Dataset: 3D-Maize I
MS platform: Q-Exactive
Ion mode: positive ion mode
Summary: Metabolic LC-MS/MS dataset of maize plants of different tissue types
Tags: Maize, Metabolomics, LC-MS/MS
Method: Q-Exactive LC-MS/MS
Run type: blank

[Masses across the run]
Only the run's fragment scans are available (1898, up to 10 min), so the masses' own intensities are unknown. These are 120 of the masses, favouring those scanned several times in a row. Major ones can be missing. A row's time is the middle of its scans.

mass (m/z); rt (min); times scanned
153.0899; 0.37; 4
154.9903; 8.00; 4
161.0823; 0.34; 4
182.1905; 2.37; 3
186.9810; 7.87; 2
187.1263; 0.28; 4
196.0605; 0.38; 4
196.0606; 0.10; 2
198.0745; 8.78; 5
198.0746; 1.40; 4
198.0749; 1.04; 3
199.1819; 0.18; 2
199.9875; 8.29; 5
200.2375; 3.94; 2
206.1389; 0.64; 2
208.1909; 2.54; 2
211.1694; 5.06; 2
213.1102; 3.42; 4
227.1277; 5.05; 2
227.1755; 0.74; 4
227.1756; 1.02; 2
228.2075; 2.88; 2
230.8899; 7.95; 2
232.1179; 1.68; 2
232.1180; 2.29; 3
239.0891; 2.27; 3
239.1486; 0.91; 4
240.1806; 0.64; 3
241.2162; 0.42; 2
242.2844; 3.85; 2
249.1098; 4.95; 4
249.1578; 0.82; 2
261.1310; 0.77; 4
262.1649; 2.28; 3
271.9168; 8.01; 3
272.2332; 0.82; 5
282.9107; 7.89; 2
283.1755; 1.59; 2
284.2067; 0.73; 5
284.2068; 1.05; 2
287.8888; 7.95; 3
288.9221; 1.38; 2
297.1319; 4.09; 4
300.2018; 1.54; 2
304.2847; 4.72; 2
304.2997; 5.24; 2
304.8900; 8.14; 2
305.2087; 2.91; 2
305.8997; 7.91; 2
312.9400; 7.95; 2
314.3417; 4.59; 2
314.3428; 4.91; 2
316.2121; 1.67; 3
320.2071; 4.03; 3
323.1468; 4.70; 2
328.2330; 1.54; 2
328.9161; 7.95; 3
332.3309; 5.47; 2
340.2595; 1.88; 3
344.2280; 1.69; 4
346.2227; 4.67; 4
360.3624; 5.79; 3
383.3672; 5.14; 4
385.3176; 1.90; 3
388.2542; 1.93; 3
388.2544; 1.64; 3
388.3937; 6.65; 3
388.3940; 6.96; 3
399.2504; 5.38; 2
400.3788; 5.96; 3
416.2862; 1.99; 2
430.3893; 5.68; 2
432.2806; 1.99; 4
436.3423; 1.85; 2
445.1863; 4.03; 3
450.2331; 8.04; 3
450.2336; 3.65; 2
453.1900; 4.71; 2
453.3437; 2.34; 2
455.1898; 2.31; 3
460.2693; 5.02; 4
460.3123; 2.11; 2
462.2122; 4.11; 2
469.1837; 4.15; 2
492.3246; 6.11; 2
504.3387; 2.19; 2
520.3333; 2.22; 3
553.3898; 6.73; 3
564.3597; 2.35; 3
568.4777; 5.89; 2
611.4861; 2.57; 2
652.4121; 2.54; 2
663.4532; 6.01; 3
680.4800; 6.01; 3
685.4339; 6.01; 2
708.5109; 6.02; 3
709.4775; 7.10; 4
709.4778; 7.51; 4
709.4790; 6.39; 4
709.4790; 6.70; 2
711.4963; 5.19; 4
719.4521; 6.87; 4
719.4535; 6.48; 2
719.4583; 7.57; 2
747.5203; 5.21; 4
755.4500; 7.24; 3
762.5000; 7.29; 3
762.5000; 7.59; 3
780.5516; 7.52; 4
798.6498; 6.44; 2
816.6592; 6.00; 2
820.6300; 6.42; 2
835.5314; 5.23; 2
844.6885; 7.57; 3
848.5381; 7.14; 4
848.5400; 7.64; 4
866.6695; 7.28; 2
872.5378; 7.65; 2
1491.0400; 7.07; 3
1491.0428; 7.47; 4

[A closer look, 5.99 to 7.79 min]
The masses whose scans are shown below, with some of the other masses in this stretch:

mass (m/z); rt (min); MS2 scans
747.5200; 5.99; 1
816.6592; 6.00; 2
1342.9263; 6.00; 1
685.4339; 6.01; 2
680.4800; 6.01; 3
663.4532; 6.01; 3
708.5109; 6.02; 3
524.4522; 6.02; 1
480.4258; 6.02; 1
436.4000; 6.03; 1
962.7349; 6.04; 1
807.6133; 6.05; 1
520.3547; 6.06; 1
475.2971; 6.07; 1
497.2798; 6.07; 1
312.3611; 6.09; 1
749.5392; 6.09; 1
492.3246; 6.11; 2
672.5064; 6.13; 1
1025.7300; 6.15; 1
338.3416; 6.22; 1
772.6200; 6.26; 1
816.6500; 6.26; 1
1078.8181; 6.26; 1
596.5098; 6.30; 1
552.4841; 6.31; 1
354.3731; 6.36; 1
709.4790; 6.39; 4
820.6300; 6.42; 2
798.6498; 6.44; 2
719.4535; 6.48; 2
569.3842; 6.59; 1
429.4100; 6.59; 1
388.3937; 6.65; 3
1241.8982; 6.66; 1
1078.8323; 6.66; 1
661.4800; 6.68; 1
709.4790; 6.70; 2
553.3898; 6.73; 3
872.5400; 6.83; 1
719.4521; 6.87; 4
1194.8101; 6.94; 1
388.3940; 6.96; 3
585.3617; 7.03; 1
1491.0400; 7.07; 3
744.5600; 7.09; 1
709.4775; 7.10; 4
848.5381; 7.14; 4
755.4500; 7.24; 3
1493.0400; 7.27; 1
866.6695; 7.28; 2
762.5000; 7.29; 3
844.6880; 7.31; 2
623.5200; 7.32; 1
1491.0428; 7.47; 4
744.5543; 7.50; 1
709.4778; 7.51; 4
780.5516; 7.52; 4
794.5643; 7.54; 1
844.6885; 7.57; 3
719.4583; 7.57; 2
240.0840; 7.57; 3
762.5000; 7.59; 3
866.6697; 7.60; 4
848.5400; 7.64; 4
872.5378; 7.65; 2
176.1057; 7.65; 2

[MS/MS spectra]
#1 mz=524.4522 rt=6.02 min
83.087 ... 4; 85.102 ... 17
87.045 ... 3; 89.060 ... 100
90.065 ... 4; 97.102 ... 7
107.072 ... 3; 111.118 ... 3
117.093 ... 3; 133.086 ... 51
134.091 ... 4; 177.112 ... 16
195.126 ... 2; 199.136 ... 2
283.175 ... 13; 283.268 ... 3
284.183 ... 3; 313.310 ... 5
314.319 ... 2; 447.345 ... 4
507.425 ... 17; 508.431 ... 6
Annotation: [M+NH4]+ of C28H58O7; a weak lead is CCCCCCCCCCCCCCCCOCCOCCOCCOCCOCCOCCO or something close to it. Likely class: Organooxygen compounds.
Peak formulas, by exact mass: 507.425 C28H59O7+ (NH3 lost); 283.175 C12H27O7+; 97.102 C7H13+; 85.102 C6H13+; 83.087 C6H11+

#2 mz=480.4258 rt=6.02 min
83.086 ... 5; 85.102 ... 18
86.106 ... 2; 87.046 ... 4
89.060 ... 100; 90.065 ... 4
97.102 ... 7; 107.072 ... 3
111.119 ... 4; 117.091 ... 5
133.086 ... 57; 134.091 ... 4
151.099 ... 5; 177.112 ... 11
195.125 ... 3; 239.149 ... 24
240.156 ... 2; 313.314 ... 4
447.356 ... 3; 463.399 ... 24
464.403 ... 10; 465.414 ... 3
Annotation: Likely formula C26H54O6 ([M+NH4]+, ion C26H58NO6+). Likely class: Organooxygen compounds.
Ranked candidates for C26H54O6 [M+NH4]+: 0.48 2-[2-[2-[2-(2-hexadecoxyethoxy)ethoxy]ethoxy]ethoxy]ethanol, CCCCCCCCCCCCCCCCOCCOCCOCCOCCOCCO; 0.52 other
Peak formulas, by exact mass: 463.399 C26H55O6+ (NH3 lost); 239.149 C10H23O6+; 117.091 C6H13O2+; 97.102 C7H13+; 85.102 C6H13+; 83.086 C6H11+

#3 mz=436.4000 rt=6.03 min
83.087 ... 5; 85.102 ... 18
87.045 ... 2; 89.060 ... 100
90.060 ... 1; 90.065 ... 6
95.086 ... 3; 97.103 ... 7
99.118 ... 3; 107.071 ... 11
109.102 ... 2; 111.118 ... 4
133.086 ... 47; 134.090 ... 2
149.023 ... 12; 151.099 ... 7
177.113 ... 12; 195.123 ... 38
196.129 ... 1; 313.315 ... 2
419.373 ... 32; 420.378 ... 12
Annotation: Likely 2-[2-[2-(2-hexadecoxyethoxy)ethoxy]ethoxy]ethanol, CCCCCCCCCCCCCCCCOCCOCCOCCOCCO or a close isomer (C24H50O5, [M+NH4]+). Likely class: Organooxygen compounds.
Peak formulas, by exact mass: 419.373 C24H51O5+ (NH3 lost); 195.123 C8H19O5+; 111.118 C8H15+; 107.071 C4H11O3+; 97.103 C7H13+; 85.102 C6H13+; 83.087 C6H11+

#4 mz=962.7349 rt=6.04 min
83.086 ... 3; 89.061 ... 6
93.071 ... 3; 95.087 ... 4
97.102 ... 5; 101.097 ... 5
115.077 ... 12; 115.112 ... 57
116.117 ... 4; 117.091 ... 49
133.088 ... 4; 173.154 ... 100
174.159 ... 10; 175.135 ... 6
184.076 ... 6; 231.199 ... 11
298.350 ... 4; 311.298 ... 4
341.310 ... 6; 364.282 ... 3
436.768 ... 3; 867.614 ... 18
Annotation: Best ion formula, uncertain: C49H104NO16+.
Ranked candidates for C49H100O16 [M+NH4]+: 0.13 CCCCOCC(C)OCC(C)OCC(C)OCC(C)OCC(C)OCC(C)OCC(C)OCC(C)OCC(C)OCC(C)OCC(C)OCC(C)OCC(C)OCC(C)OCC(C)O (in silico); 0.87 other
Peak formulas, by exact mass: 231.199 C16H25N+•; 184.076 C12H10NO+; 175.135 C9H19O3+; 173.154 C10H21O2+; 117.091 C6H13O2+; 115.112 C7H15O+; 115.077 C6H11O2+; 101.097 C6H13O+; 97.102 C7H13+; 89.061 C4H9O2+

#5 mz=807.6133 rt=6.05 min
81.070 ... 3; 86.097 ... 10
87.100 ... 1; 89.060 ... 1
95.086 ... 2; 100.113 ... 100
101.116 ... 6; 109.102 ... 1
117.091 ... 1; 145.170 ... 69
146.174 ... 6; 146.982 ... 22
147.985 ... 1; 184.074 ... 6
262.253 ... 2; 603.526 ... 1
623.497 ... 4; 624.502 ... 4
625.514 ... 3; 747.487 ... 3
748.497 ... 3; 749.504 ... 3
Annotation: Low-mass fragments fit 145.170 C8H21N2+, 100.113 C6H14N+, 86.097 C5H12N+.

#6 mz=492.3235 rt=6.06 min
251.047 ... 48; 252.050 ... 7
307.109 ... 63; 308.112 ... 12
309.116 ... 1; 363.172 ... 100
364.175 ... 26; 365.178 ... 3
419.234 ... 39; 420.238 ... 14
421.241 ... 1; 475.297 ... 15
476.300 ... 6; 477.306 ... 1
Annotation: Tentatively bis(2,4-ditert-butylphenyl) hydrogen phosphate, CC(C)(C)c1ccc(OP(=O)(O)Oc2ccc(C(C)(C)C)cc2C(C)(C)C)c(C(C)(C)C)c1 (C28H43O4P, [M+NH4]+). Likely class: Organic phosphoric acids and derivatives.
Ranked candidates for C28H43O4P [M+NH4]+: 0.64 bis(2,4-ditert-butylphenyl) hydrogen phosphate, CC(C)(C)c1ccc(OP(=O)(O)Oc2ccc(C(C)(C)C)cc2C(C)(C)C)c(C(C)(C)C)c1; 0.04 bis(2,6-ditert-butylphenyl) hydrogen phosphate, CC(C)(C)c1cccc(C(C)(C)C)c1OP(=O)(O)Oc1c(C(C)(C)C)cccc1C(C)(C)C; 0.03 bis(3,5-ditert-butylphenyl) hydrogen phosphate, CC(C)(C)c1cc(OP(=O)(O)Oc2cc(C(C)(C)C)cc(C(C)(C)C)c2)cc(C(C)(C)C)c1; 0.29 other
Peak formulas, by exact mass: 475.297 C28H44O4P+ (NH3 lost); 419.234 C24H36O4P+ (C4H11N lost); 363.172 C20H28O4P+ (C8H19N lost); 307.109 C16H20O4P+ (C12H27N lost); 251.047 C12H12O4P+

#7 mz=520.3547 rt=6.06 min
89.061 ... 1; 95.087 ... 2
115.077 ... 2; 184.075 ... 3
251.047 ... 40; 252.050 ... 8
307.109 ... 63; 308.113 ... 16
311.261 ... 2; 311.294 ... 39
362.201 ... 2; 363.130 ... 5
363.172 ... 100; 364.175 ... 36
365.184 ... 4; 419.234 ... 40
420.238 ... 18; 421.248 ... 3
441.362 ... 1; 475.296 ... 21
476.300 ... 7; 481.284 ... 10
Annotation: Tentatively bis(2,4-ditert-butylphenyl) ethyl phosphate, CCOP(=O)(Oc1ccc(C(C)(C)C)cc1C(C)(C)C)Oc1ccc(C(C)(C)C)cc1C(C)(C)C (C30H47O4P, [M+NH4]+).
Ranked candidates for C30H47O4P [M+NH4]+: 0.66 bis(2,4-ditert-butylphenyl) ethyl phosphate, CCOP(=O)(Oc1ccc(C(C)(C)C)cc1C(C)(C)C)Oc1ccc(C(C)(C)C)cc1C(C)(C)C; 0.34 other
Peak formulas, by exact mass: 475.296 C28H44O4P+ (C2H7N lost); 419.234 C24H36O4P+ (C6H15N lost); 363.172 C20H28O4P+ (C10H23N lost); 307.109 C16H20O4P+; 251.047 C12H12O4P+

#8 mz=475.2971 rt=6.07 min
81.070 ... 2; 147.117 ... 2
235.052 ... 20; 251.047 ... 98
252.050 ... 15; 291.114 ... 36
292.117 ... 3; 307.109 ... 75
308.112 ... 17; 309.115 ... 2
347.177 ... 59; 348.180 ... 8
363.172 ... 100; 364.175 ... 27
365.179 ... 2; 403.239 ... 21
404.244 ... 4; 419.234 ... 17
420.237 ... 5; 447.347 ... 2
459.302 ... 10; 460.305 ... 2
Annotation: Elutes with scan 6, and together they fit one molecule, C28H43O4P, as [M+NH4]+ there and [M+H]+ here. So this ion is probably C28H44O4P+.
Peak formulas, by exact mass: 419.234 C24H36O4P+ (C4H8 lost); 403.239 C24H36O3P+ (C4H8O lost); 363.172 C20H28O4P+ (C8H16 lost); 347.177 C20H28O3P+ (C8H16O lost); 307.109 C16H20O4P+ (C12H24 lost); 291.114 C16H20O3P+ (C12H24O lost); 251.047 C12H12O4P+; 235.052 C12H12O3P+

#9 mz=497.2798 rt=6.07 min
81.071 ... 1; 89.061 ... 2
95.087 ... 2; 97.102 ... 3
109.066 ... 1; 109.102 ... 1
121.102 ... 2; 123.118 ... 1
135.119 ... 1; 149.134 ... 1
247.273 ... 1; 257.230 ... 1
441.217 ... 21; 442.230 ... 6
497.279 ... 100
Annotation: Appears at about the same time as scan 6, and together they fit one molecule, C28H43O4P, as [M+NH4]+ there and [M+Na]+ here. That would make the ion C28H43NaO4P+.
Peak formulas, by exact mass: 497.279 precursor; 441.217 C24H35NaO4P+ (C4H8 lost); 149.134 C11H17+; 123.118 C9H15+; 121.102 C9H13+; 109.102 C8H13+; 97.102 C7H13+; 95.087 C7H11+; 81.071 C6H9+

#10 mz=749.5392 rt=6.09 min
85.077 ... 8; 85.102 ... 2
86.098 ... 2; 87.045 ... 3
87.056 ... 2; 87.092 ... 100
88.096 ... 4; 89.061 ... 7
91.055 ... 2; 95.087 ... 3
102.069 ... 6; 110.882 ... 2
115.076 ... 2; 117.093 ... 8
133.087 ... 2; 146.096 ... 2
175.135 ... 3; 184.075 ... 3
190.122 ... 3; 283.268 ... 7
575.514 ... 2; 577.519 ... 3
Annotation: Best ion formula, uncertain: C38H78NaO12+. This ion alone may not settle the call. Some main peaks are unassigned, so the spectrum may be mixed.

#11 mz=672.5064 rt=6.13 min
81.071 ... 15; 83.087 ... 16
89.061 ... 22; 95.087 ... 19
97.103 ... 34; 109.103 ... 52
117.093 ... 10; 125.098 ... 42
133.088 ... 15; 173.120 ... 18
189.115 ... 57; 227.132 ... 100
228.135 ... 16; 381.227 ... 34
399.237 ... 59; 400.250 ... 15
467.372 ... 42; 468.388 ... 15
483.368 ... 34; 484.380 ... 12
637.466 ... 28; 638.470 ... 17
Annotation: Composition C37H70NO9+; not identified further. Likely class: Glycerolipids.
Peak formulas, by exact mass: 637.466 C37H65O8+ (H2O + NH3 lost); 483.368 C28H51O6+ (C9H19NO3 lost); 467.372 C28H51O5+; 399.237 C21H35O7+; 227.132 C15H17NO+•; 189.115 C12H15NO+•; 173.120 C12H15N+•

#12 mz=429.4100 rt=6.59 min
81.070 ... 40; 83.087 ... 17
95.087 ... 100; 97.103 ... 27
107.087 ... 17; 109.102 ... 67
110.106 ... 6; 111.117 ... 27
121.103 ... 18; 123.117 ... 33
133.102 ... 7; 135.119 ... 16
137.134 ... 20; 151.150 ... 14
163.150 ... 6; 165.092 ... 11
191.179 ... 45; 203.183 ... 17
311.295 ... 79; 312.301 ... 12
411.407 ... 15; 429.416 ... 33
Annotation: Low-mass fragments fit 163.150 C12H19+, 133.102 C10H13+, 123.117 C9H15+, 111.117 C8H15+, 109.102 C8H13+, 81.070 C6H9+.

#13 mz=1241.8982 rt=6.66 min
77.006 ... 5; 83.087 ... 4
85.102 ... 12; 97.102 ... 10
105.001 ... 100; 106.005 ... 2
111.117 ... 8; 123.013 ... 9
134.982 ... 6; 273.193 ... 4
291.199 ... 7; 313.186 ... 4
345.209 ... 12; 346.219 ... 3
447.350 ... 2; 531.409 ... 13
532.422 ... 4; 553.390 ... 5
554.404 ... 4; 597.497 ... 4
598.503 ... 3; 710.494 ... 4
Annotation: Low-mass fragments fit 111.117 C8H15+, 97.102 C7H13+, 85.102 C6H13+.

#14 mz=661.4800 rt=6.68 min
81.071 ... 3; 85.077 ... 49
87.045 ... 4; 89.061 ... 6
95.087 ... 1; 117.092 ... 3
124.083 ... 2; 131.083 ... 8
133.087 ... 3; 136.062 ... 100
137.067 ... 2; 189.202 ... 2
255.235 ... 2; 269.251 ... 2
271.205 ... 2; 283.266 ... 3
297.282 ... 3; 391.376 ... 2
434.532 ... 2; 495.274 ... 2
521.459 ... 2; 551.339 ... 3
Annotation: Low-mass fragments fit 89.061 C4H9O2+, 85.077 C4H9N2+.

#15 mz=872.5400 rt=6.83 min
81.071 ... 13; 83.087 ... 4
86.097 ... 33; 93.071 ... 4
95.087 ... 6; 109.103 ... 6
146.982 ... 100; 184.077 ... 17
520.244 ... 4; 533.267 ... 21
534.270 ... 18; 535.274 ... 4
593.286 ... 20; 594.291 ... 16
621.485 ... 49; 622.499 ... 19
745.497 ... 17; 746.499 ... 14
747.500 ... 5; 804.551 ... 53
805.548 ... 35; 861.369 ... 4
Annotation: Low-mass fragments fit 109.103 C8H13+, 95.087 C7H11+, 86.097 C5H12N+, 81.071 C6H9+.

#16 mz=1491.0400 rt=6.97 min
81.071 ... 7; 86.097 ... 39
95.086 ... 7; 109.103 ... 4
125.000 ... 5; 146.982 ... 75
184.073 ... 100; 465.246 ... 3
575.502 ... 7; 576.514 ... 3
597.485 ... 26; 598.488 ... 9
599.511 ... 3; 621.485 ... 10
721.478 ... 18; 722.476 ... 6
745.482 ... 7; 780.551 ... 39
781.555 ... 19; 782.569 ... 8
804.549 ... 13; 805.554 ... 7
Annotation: Low-mass fragments fit 95.086 C7H11+, 86.097 C5H12N+, 81.071 C6H9+.

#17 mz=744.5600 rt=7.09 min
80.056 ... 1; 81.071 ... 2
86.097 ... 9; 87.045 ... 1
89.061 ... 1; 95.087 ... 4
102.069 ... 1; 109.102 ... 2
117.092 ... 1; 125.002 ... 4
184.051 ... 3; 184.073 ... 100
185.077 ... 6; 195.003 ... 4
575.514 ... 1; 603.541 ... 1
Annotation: Likely formula C41H78NO8P ([M+H]+, ion C41H79NO8P+). Likely class: Glycerophospholipids.
Peak formulas, by exact mass: 184.073 C5H15NO4P+; 86.097 C5H12N+

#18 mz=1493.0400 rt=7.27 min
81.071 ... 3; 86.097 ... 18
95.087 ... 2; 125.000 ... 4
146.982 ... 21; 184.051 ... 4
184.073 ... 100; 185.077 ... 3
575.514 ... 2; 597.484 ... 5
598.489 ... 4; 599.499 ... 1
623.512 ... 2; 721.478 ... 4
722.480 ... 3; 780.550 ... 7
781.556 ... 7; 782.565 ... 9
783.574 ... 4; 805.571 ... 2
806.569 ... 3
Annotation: Likely the lipid PE 36:5 (C41H72NO8P, [2M+NH4]+). This ion alone may not settle the call.
Peak formulas, by exact mass: 125.000 C2H6O4P+; 86.097 C5H12N+

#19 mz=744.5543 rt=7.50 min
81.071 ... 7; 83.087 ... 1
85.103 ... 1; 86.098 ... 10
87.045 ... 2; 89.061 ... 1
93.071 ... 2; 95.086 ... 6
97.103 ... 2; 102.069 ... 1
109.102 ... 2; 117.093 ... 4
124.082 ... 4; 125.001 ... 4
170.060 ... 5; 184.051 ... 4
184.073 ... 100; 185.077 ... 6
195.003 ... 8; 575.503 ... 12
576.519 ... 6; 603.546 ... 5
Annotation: Composition C41H79NO8P+; not identified further. Likely class: Glycerophospholipids.
Peak formulas, by exact mass: 575.503 C37H67O4+ (C4H12NO4P lost); 184.073 C5H15NO4P+; 170.060 C11H8NO+; 95.086 C7H11+; 86.098 C5H12N+; 81.071 C6H9+

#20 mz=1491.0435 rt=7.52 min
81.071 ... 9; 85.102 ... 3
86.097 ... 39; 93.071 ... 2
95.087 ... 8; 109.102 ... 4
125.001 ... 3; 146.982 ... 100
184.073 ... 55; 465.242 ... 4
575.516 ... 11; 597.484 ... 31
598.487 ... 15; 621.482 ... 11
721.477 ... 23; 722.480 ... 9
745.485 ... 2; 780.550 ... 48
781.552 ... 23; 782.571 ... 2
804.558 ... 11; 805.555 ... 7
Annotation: Low-mass fragments fit 95.087 C7H11+, 86.097 C5H12N+, 81.071 C6H9+.

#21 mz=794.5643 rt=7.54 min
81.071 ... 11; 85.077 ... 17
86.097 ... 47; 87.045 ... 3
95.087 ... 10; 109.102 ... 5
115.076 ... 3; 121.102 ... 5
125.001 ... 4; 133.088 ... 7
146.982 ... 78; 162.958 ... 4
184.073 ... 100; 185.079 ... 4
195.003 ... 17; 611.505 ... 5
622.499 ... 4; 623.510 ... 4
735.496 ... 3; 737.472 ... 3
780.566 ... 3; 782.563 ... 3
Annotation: Low-mass fragments fit 109.102 C8H13+, 95.087 C7H11+, 86.097 C5H12N+, 85.077 C4H9N2+, 81.071 C6H9+. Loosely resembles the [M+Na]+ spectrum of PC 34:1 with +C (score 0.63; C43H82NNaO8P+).

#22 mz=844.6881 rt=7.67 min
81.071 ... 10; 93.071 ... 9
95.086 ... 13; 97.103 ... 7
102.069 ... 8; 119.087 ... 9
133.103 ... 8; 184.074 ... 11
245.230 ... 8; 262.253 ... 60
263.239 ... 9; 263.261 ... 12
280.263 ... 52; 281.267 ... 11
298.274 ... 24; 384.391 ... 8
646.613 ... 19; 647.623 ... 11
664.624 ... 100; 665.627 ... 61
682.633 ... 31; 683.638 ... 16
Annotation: Tentatively the lipid HexCer 42:1;O4 (C48H93NO10, [M+H]+).
Peak formulas, by exact mass: 683.638 C46H83O3+; 682.633 C42H84NO5+ (C6H10O5 lost); 665.627 C46H81O2+; 664.624 C42H82NO4+ (C6H12O6 lost); 646.613 C42H80NO3+ (C6H14O7 lost); 298.274 C18H36NO2+; 280.263 C18H34NO+; 263.239 C18H31O+; 262.253 C18H32N+; 95.086 C7H11+; 93.071 C7H9+; 81.071 C6H9+

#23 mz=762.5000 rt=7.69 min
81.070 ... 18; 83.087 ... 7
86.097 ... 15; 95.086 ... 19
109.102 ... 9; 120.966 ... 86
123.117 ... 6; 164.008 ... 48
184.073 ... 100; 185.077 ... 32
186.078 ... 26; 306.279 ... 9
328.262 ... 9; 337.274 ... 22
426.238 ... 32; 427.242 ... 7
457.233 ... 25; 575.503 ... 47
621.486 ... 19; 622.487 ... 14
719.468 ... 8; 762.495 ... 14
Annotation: Best ion formula, uncertain: C41H74NNaO8P+. This scan alone may not settle the call.
Peak formulas, by exact mass: 719.468 C39H69NaO8P+ (C2H5N lost); 621.486 C39H66NaO4+ (C2H8NO4P lost); 457.233 C21H39NaO7P+; 426.238 C20H38NNaO5P+; 328.262 C20H35NNaO+; 164.008 C2H8NNaO4P+; 123.117 C9H15+; 109.102 C8H13+; 95.086 C7H11+; 86.097 C5H12N+; 83.087 C6H11+; 81.070 C6H9+

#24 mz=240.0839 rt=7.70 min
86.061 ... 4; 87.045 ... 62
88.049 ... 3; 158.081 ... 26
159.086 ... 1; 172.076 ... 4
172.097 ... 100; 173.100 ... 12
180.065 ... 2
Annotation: Likely formula C9H15NO5 ([M+Na]+, ion C9H15NNaO5+). Likely class: Carboxylic acids and derivatives. This ion alone may not settle the call.
Peak formulas, by exact mass: 172.097 C8H14NO3+ (CHNaO2 lost); 158.081 C7H12NO3+ (C2H3NaO2 lost); 87.045 C4H7O2+ (C5H8NNaO3 lost)

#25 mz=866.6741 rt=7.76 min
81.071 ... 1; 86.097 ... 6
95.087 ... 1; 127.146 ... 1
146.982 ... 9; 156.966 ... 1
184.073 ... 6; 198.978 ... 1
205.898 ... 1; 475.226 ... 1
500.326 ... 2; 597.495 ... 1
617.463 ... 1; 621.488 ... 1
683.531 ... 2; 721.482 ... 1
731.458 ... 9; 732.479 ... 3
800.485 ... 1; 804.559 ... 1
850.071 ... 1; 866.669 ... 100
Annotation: Appears at about the same time as scan 22, and the two masses fit one molecule, C48H93NO10, as [M+H]+ there and [M+Na]+ here. From this scan alone: Low-mass fragments fit 86.097 C5H12N+, 81.071 C6H9+.

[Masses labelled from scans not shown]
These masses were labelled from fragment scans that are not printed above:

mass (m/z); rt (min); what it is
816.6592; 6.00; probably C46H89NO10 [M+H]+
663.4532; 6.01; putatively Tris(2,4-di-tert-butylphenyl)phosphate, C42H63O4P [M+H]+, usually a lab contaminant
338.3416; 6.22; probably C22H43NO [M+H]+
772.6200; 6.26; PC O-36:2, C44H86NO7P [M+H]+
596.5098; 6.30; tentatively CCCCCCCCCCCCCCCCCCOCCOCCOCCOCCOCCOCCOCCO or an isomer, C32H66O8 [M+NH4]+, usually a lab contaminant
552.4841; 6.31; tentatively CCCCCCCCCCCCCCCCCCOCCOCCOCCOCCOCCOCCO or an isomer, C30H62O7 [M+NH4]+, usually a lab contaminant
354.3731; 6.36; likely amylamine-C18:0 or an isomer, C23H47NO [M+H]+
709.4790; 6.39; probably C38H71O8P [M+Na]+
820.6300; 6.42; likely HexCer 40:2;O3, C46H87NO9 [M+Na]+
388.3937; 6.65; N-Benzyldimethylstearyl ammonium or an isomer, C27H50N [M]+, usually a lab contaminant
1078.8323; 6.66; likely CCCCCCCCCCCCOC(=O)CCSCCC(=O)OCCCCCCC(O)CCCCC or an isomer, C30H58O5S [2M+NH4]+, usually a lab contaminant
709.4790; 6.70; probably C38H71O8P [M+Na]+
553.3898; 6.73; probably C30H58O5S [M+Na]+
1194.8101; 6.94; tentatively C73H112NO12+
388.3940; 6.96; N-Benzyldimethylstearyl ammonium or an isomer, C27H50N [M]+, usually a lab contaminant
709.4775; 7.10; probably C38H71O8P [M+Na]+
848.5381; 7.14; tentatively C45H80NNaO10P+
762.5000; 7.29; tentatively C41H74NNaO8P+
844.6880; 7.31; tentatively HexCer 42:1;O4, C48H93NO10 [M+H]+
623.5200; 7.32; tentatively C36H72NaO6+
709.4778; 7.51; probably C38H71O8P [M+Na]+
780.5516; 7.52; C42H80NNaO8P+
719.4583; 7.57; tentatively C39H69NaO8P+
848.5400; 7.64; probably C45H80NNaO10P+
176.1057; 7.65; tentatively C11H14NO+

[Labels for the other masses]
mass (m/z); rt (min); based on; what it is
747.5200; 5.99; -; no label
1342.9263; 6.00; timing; probably [2M+NH4]+ of the molecule that gives 663.4532 (putatively Tris(2,4-di-tert-butylphenyl)phosphate), usually a lab contaminant
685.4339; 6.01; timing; probably [M+Na]+ of the molecule that gives 663.4532 (putatively Tris(2,4-di-tert-butylphenyl)phosphate), usually a lab contaminant
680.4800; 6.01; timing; probably [M+NH4]+ of the molecule that gives 663.4532 (putatively Tris(2,4-di-tert-butylphenyl)phosphate), usually a lab contaminant
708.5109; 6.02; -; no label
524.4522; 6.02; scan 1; tentatively CCCCCCCCCCCCCCCCOCCOCCOCCOCCOCCOCCO or an isomer, C28H58O7 [M+NH4]+, usually a lab contaminant
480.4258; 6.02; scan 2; probably C26H54O6 [M+NH4]+
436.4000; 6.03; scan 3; likely 2-[2-[2-(2-hexadecoxyethoxy)ethoxy]ethoxy]ethanol or an isomer, C24H50O5 [M+NH4]+, usually a lab contaminant
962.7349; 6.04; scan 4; tentatively C49H104NO16+
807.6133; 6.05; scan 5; no label
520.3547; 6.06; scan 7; tentatively bis(2,4-ditert-butylphenyl) ethyl phosphate, C30H47O4P [M+NH4]+, usually a lab contaminant
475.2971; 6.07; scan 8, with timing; probably [M+H]+ of the molecule that gives 492.3246 (C28H43O4P), usually a lab contaminant
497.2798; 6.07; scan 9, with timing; probably [M+Na]+ of the molecule that gives 492.3246 (C28H43O4P), usually a lab contaminant
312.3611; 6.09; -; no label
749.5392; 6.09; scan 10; tentatively C38H78NaO12+ (the spectrum may be mixed)
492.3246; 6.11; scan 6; tentatively bis(2,4-ditert-butylphenyl) hydrogen phosphate, C28H43O4P [M+NH4]+, usually a lab contaminant
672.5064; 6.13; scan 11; C37H70NO9+
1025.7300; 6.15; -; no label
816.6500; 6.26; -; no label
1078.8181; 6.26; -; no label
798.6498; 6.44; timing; probably [M+H]+ of the molecule that gives 820.6300 (likely HexCer 40:2;O3)
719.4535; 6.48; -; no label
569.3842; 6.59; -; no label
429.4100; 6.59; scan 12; no label
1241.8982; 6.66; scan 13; no label
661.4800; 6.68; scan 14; no label
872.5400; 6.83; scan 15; no label
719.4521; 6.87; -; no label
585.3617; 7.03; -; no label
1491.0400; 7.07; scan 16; no label
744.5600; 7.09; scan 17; probably C41H78NO8P [M+H]+
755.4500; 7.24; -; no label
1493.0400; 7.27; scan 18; likely PE 36:5, C41H72NO8P [2M+NH4]+
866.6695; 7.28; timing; probably [M+Na]+ of the molecule that gives 844.6880 (tentatively HexCer 42:1;O4)
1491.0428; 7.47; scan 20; no label
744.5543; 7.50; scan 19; C41H79NO8P+
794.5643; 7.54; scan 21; no label
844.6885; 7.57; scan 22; tentatively HexCer 42:1;O4, C48H93NO10 [M+H]+
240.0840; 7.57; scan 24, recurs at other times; probably C9H15NO5 [M+Na]+ (perhaps background, or a peak's tail)
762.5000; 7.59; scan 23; tentatively C41H74NNaO8P+
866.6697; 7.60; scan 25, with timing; probably [M+Na]+ of the molecule that gives 844.6885 (tentatively HexCer 42:1;O4)
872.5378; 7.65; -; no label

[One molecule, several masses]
- At 6.01 min, 4 masses probably come from one molecule, putatively Tris(2,4-di-tert-butylphenyl)phosphate (C42H63O4P), usually a lab contaminant: 663.4532 [M+H]+, 685.4339 [M+Na]+, 680.4800 [M+NH4]+ and 1342.9263 [2M+NH4]+.
- At 6.11 min, 3 masses probably come from one molecule, tentatively bis(2,4-ditert-butylphenyl) hydrogen phosphate (C28H43O4P), usually a lab contaminant: 492.3246 [M+NH4]+, 475.2971 [M+H]+ and 497.2798 [M+Na]+.
- At 6.42 min, 2 masses probably come from one molecule, likely HexCer 40:2;O3 (C46H87NO9): 820.6300 [M+Na]+ and 798.6498 [M+H]+.
- At 7.31 min, 2 masses probably come from one molecule, tentatively HexCer 42:1;O4 (C48H93NO10): 844.6880 [M+H]+ and 866.6695 [M+Na]+.
- At 7.57 min, 2 masses probably come from one molecule, tentatively HexCer 42:1;O4 (C48H93NO10): 844.6885 [M+H]+ and 866.6697 [M+Na]+.